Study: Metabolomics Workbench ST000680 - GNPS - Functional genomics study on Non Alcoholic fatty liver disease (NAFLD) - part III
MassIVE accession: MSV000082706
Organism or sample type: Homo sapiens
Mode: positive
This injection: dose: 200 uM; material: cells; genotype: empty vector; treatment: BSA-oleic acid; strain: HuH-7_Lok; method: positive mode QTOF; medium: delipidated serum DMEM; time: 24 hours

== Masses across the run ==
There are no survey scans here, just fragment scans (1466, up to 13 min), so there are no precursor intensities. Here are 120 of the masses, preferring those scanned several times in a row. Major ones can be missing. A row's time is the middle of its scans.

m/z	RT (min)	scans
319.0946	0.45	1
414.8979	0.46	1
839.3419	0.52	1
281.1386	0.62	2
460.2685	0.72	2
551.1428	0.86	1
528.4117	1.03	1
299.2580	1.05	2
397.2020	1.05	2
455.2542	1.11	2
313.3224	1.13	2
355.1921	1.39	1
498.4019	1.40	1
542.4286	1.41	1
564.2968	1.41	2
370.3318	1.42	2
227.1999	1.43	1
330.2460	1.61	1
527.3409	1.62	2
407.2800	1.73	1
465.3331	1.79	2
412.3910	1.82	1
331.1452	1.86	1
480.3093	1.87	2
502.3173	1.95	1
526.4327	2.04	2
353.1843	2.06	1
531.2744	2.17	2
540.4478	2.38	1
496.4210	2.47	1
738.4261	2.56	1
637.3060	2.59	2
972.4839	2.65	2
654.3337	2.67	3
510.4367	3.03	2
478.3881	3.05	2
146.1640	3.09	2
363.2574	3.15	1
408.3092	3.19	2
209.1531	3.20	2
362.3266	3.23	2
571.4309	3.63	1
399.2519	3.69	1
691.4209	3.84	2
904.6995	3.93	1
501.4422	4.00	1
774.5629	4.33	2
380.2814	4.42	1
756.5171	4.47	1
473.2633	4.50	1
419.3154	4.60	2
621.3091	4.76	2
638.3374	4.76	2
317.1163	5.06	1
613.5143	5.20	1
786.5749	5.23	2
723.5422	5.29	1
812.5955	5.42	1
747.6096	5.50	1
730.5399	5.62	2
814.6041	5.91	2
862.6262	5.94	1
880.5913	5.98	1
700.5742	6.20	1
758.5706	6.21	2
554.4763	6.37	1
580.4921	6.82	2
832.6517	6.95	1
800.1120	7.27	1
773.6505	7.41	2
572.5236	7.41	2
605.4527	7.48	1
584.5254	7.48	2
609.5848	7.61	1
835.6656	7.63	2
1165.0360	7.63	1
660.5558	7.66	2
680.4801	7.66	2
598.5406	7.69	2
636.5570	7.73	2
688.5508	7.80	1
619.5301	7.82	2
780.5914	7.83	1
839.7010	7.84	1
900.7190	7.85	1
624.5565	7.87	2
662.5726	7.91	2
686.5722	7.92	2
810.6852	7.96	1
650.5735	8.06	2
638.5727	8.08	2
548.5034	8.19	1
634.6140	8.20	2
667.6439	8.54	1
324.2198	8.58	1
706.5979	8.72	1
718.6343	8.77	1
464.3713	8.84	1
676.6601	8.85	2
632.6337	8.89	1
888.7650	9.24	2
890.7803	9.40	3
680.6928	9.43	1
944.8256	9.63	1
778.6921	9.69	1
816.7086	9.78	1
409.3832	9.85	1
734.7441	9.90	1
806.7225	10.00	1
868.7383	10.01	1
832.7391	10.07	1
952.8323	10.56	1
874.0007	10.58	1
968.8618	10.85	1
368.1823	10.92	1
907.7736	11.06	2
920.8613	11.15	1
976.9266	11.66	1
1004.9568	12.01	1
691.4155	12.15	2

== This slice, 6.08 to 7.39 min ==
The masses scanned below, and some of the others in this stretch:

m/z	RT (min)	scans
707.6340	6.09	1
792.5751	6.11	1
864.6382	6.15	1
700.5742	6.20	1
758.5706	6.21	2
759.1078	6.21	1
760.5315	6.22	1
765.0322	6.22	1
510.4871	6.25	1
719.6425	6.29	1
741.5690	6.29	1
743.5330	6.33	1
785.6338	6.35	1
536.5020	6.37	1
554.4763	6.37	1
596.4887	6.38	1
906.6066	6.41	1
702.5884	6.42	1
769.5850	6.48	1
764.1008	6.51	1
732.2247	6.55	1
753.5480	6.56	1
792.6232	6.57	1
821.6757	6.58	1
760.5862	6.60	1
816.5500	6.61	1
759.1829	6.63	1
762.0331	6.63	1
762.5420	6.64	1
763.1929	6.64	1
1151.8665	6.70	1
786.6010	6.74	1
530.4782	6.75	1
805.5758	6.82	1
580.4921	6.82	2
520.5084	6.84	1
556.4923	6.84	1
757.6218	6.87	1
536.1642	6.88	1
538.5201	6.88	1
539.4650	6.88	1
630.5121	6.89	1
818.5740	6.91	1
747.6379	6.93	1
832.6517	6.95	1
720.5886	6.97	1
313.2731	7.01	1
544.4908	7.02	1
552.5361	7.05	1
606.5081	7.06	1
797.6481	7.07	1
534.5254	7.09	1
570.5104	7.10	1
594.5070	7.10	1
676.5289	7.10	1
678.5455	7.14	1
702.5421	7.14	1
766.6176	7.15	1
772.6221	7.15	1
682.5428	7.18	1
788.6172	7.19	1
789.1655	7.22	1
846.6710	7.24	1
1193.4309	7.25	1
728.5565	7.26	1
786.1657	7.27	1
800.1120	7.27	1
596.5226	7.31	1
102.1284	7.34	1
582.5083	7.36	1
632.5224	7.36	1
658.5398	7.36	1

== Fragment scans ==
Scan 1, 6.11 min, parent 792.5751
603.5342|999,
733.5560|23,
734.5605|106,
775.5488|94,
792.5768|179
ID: phosphatidylglycerol (or its isomer BMP); PG 36:2; C42H79O10P; [M+NH4]+.
Annotated peaks:
  792.5768: C42H83NO10P+ (precursor)
  775.5488: C42H80O10P+ (loss of NH3)
  603.5342: C39H71O4+

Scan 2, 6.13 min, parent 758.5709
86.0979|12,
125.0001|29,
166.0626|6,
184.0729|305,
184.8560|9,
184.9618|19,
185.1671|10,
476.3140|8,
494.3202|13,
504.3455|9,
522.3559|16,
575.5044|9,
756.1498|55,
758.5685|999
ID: Lipid: PC 34:2 (C42H80NO8P, [M+H]+).
Annotated peaks:
  758.5685: C42H81NO8P+ (precursor)
  522.3559: C26H53NO7P+
  184.0729: C5H15NO4P+
  125.0001: C2H6O4P+

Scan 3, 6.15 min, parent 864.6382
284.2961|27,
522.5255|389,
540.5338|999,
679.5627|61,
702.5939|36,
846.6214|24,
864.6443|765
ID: Likely formula C46H89NO13 ([M+H]+, ion C46H90NO13+). Confidence 0.95. Likely class: Sphingolipids.
Annotated peaks:
  864.6443: C46H90NO13+ (precursor)
  540.5338: C34H70NO3+
  522.5255: C34H68NO2+

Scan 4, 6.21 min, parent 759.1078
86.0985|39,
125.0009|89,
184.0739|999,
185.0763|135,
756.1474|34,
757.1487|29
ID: Candidate ion formulas, none certain: C20H32N4O25P+, score 0.11. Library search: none.

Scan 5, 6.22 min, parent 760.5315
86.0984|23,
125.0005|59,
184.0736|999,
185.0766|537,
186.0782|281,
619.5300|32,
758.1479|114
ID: Lipid: PC O-36:8 (C44H74NO7P, [M+H]+).
Annotated peaks:
  184.0736: C5H15NO4P+
  125.0005: C2H6O4P+

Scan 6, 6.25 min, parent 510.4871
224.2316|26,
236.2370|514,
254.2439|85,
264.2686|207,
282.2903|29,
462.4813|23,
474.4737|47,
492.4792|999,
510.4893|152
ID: Tentatively the lipid Cer 32:1;O2 (C32H63NO3, [M+H]+). Confidence 0.65.
Annotated peaks:
  510.4893: C32H64NO3+ (precursor)
  492.4792: C32H62NO2+ (loss of H2O)
  264.2686: C18H34N+
  236.2370: C16H30N+

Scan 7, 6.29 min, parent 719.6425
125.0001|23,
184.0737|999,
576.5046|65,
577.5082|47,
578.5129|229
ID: Candidate ion formulas, none certain: C41H88N2O5P+, score 0.09. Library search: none.

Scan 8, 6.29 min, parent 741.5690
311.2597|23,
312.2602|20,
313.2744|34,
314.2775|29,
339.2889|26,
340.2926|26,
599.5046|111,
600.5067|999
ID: Ion formula probably C40H81N2NaO6P+. What was isolated is the M+2 isotope of that ion.

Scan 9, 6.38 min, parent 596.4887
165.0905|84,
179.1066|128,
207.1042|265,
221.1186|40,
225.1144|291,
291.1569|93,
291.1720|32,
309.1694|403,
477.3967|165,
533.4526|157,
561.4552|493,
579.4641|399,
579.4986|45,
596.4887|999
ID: Ion formula probably C35H66NO6+. Confidence 0.66.
Annotated peaks:
  596.4887: C35H66NO6+ (precursor)
  579.4641: C35H63O6+ (loss of NH3)
  477.3967: C33H51NO+•
  309.1694: C17H25O5+
  225.1144: C15H15NO+•
  207.1042: C15H13N+•
  179.1066: C11H15O2+
  165.0905: C10H13O2+

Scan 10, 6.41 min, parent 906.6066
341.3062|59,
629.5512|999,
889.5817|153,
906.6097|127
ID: Tentatively the lipid PI 38:3 (C47H85O13P, [M+NH4]+). Confidence 0.50.
Annotated peaks:
  906.6097: C47H89NO13P+ (precursor)
  889.5817: C47H86O13P+ (loss of NH3)
  629.5512: C41H73O4+
  341.3062: C21H41O3+

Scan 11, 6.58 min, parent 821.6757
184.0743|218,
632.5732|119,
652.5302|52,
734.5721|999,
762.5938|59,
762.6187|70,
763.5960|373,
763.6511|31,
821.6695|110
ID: Ion formula C45H94N2O8P+; adduct and structure open. Confidence 0.97.
Annotated peaks:
  821.6695: C45H94N2O8P+ (precursor)
  763.5960: C41H84N2O8P+ (loss of C4H10)
  734.5721: C40H81NO8P+ (loss of C5H13N)
  652.5302: C35H75NO7P+
  632.5732: C37H79NO4P+
  184.0743: C5H15NO4P+

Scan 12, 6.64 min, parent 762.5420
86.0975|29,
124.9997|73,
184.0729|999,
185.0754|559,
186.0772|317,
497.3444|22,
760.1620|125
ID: Lipid: PC O-36:7 (C44H76NO7P, [M+H]+).
Annotated peaks:
  184.0729: C5H15NO4P+
  124.9997: C2H6O4P+

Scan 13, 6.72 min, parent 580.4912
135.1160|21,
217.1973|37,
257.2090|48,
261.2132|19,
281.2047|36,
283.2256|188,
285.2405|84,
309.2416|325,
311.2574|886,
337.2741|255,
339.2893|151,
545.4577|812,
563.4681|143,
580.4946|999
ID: DG 32:3, C35H62O5, [M+NH4]+; diacylglycerol by its class-specific fragments.
Annotated peaks:
  580.4946: C35H66NO5+ (precursor)
  563.4681: C35H63O5+ (loss of NH3)
  545.4577: C35H61O4+ (loss of H2O + NH3)
  339.2893: C21H39O3+
  337.2741: C21H37O3+
  311.2574: C19H35O3+
  309.2416: C19H33O3+
  283.2256: C17H31O3+

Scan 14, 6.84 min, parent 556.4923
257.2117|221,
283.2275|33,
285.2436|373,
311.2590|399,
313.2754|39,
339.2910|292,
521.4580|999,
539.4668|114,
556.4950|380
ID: Level 3: DG 30:1 | C33H62O5 | [M+NH4]+.
Annotated peaks:
  556.4950: C33H66NO5+ (precursor)
  539.4668: C33H63O5+ (loss of NH3)
  521.4580: C33H61O4+ (loss of H2O + NH3)
  339.2910: C21H39O3+
  311.2590: C19H35O3+
  285.2436: C17H33O3+
  257.2117: C15H29O3+

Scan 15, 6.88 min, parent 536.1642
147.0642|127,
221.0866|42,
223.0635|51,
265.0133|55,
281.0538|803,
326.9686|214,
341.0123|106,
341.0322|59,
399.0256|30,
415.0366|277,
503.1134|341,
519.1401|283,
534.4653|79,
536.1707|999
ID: Likely siloxane background ion. Confidence 0.95.

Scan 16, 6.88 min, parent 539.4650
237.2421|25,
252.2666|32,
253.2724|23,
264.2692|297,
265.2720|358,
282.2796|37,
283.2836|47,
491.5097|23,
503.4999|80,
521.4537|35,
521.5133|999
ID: Elutes with scan 14, and the two masses fit one molecule, C33H62O5, as [M+NH4]+ there and [M+H]+ here. That would make the ion C33H63O5+.

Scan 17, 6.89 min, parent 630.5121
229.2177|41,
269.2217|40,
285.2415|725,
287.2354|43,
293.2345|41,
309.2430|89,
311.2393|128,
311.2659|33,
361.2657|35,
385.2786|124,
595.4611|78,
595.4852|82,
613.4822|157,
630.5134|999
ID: Ion formula probably C39H68NO5+.
Annotated peaks:
  630.5134: C39H68NO5+ (precursor)
  613.4822: C39H65O5+ (loss of NH3)
  309.2430: C19H33O3+
  287.2354: C20H31O+
  285.2415: C17H33O3+

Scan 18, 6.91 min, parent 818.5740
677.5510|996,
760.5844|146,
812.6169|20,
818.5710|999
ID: Lipid: PE 42:7 (C47H80NO8P, [M+H]+). Sum composition; the individual chains are not resolved.
Annotated peaks:
  818.5710: C47H81NO8P+ (precursor)
  677.5510: C45H73O4+

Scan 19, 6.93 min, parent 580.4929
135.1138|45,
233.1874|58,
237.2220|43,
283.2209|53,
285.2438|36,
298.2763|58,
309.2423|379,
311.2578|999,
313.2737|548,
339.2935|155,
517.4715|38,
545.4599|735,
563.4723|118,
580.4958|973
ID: [M+NH4]+ of DG 32:3, C35H62O5 (rule-based lipid annotation).
Annotated peaks:
  580.4958: C35H66NO5+ (precursor)
  313.2737: C19H37O3+
  311.2578: C19H35O3+
  309.2423: C19H33O3+
  237.2220: C16H29O+

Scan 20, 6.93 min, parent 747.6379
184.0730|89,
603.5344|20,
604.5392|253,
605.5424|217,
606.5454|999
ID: Candidate ion formulas, none certain: C42H88N2O6P+, score 0.45. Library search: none.

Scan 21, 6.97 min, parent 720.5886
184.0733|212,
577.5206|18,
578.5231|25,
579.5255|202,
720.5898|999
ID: Likely formula C40H82NO7P ([M+H]+, ion C40H83NO7P+). Confidence 0.84. Likely class: Glycerophospholipids.
Annotated peaks:
  720.5898: C40H83NO7P+ (precursor)
  577.5206: C37H69O4+
  184.0733: C5H15NO4P+

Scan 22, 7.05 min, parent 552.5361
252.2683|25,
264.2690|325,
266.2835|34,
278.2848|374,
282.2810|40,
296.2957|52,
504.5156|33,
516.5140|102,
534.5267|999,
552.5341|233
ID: Cer 35:1;O2, C35H69NO3, [M+H]+; ceramide by its class-specific fragments.
Annotated peaks:
  552.5341: C35H70NO3+ (precursor)
  534.5267: C35H68NO2+ (loss of H2O)
  516.5140: C35H66NO+ (loss of 2 H2O)
  296.2957: C19H38NO+
  278.2848: C19H36N+
  264.2690: C18H34N+

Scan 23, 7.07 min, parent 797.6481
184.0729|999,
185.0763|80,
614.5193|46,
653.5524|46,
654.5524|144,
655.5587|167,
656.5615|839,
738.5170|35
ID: Likely the lipid SM 41:3;O2 (C46H89N2O6P, [M+H]+). Confidence 0.90.
Annotated peaks:
  184.0729: C5H15NO4P+

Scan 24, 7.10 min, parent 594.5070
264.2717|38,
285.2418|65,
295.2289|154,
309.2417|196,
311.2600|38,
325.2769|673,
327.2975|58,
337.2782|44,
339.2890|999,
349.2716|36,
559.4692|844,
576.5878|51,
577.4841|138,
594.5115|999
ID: Ion formula C36H68NO5+; adduct and structure open. Confidence 0.98.
Annotated peaks:
  594.5115: C36H68NO5+ (precursor)
  577.4841: C36H65O5+ (loss of NH3)
  559.4692: C36H63O4+ (loss of H2O + NH3)
  339.2890: C21H39O3+
  325.2769: C23H35N+•
  309.2417: C19H33O3+
  295.2289: C21H29N+•
  285.2418: C17H33O3+

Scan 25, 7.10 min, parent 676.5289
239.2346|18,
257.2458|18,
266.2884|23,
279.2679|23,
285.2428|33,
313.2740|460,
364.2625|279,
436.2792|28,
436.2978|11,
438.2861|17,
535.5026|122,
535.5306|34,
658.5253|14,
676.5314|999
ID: Tentative: PE O-32:1 (C37H74NO7P, [M+H]+). Only the total of carbons and double bonds is known.
Annotated peaks:
  676.5314: C37H75NO7P+ (precursor)
  313.2740: C19H37O3+
  285.2428: C17H33O3+

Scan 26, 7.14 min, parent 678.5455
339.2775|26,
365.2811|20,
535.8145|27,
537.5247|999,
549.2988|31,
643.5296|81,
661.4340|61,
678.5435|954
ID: Ion formula C37H77NO7P+; adduct and structure open. Confidence 0.98. Likely class: Glycerophospholipids.
Annotated peaks:
  678.5435: C37H77NO7P+ (precursor)
  537.5247: C35H69O3+

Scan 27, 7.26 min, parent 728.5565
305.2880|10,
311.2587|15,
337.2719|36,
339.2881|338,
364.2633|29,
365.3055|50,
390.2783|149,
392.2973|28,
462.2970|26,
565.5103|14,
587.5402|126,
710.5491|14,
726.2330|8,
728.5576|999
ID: Likely formula C41H78NO7P ([M+H]+, ion C41H79NO7P+). Confidence 0.97. Likely class: Glycerophospholipids.
Annotated peaks:
  728.5576: C41H79NO7P+ (precursor)
  710.5491: C41H77NO6P+ (loss of H2O)
  587.5402: C39H71O3+
  462.2970: C23H45NO6P+
  365.3055: C23H41O3+
  339.2881: C21H39O3+
  337.2719: C21H37O3+
  311.2587: C19H35O3+

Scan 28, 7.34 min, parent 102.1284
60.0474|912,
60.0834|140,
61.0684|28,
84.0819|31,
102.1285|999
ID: Ion formula probably C6H16N+.

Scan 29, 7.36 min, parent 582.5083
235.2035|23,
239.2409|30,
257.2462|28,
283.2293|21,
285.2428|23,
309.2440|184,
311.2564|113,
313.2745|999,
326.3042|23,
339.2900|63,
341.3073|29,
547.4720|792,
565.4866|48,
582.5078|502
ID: diacylglycerol; DG 32:2; C35H64O5; [M+NH4]+.
Annotated peaks:
  582.5078: C35H68NO5+ (precursor)
  547.4720: C35H63O4+ (loss of H2O + NH3)
  339.2900: C21H39O3+
  313.2745: C19H37O3+
  311.2564: C19H35O3+
  309.2440: C19H33O3+

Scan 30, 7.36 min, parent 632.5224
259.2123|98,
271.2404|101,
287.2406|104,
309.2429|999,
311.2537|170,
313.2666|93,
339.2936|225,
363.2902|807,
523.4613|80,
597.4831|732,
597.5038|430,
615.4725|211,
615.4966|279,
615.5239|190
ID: Level 4: C39H70NO5+.
Annotated peaks:
  615.5239: C39H69NO4+•
  615.4966: C39H67O5+ (loss of NH3)
  363.2902: C23H39O3+
  339.2936: C24H37N+•
  309.2429: C19H33O3+

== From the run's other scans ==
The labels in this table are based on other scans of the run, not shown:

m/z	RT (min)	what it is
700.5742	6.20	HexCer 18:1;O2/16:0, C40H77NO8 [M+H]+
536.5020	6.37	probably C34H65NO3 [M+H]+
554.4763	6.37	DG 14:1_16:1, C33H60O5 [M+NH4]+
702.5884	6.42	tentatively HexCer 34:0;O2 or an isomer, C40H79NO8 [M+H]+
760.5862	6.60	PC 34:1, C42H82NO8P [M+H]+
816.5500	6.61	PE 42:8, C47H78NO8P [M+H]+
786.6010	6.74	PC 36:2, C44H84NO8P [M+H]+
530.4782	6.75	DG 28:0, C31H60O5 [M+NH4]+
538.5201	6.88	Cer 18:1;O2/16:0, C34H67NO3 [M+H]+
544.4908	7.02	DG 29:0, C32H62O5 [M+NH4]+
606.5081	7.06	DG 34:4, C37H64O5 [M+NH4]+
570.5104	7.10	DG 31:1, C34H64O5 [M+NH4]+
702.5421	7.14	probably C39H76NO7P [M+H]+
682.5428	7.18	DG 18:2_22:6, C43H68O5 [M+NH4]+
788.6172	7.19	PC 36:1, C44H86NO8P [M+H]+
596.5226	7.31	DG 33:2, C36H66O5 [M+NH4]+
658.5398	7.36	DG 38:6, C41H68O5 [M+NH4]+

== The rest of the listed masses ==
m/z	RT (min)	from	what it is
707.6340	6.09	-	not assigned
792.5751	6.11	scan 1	PG 36:2 or its isomer BMP, C42H79O10P [M+NH4]+
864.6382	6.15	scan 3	probably C46H89NO13 [M+H]+
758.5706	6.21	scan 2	PC 34:2, C42H80NO8P [M+H]+
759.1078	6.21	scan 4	not assigned
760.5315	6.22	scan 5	PC O-36:8, C44H74NO7P [M+H]+
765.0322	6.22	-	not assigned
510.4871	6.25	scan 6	tentatively Cer 32:1;O2, C32H63NO3 [M+H]+
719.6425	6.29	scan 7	not assigned
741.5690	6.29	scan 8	perhaps an isotope peak of C40H81N2NaO6P+
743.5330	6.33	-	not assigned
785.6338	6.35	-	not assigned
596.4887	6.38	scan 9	tentatively C35H66NO6+
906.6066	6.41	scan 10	tentatively PI 38:3, C47H85O13P [M+NH4]+
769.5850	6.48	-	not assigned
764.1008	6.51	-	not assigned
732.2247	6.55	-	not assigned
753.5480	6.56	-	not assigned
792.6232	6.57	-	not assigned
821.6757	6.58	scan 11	C45H94N2O8P+
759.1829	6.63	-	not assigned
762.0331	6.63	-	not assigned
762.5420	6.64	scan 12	PC O-36:7, C44H76NO7P [M+H]+
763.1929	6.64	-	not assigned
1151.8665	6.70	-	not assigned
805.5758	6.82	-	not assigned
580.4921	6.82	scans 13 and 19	DG 32:3, C35H62O5 [M+NH4]+
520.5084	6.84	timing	probably [M+H-H2O]+ of the molecule that gives 538.5201 (Cer 18:1;O2/16:0)
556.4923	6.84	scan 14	DG 30:1, C33H62O5 [M+NH4]+
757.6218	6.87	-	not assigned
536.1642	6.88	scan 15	probably a siloxane background ion
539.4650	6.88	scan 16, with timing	probably [M+H]+ of the molecule that gives 556.4923 (DG 30:1)
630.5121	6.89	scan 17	tentatively C39H68NO5+
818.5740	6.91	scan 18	PE 42:7, C47H80NO8P [M+H]+
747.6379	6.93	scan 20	not assigned
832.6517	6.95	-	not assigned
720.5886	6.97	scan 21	probably C40H82NO7P [M+H]+
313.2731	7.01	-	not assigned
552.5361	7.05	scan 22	Cer 35:1;O2, C35H69NO3 [M+H]+
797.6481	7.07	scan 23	likely SM 41:3;O2, C46H89N2O6P [M+H]+
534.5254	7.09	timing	probably [M+H-H2O]+ of the molecule that gives 552.5361 (Cer 35:1;O2)
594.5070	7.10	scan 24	C36H68NO5+
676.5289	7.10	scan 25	tentatively PE O-32:1 or an isomer, C37H74NO7P [M+H]+
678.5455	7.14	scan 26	C37H77NO7P+
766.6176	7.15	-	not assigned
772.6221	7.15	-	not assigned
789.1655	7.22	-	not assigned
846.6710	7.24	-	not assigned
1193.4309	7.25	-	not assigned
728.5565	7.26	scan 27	probably C41H78NO7P [M+H]+
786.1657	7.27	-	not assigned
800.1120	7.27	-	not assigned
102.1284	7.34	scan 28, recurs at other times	tentatively C6H16N+ (perhaps background, or a peak's tail)
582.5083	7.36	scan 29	DG 32:2, C35H64O5 [M+NH4]+
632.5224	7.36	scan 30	C39H70NO5+

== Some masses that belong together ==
- At 6.84 min, 2 masses probably come from one molecule, DG 30:1 (C33H62O5): 556.4923 [M+NH4]+ and 539.4650 [M+H]+.
- At 6.88 min, 2 masses probably come from one molecule, Cer 18:1;O2/16:0 (C34H67NO3): 538.5201 [M+H]+ and 520.5084 [M+H-H2O]+.
- At 7.05 min, 2 masses probably come from one molecule, Cer 35:1;O2 (C35H69NO3): 552.5361 [M+H]+ and 534.5254 [M+H-H2O]+.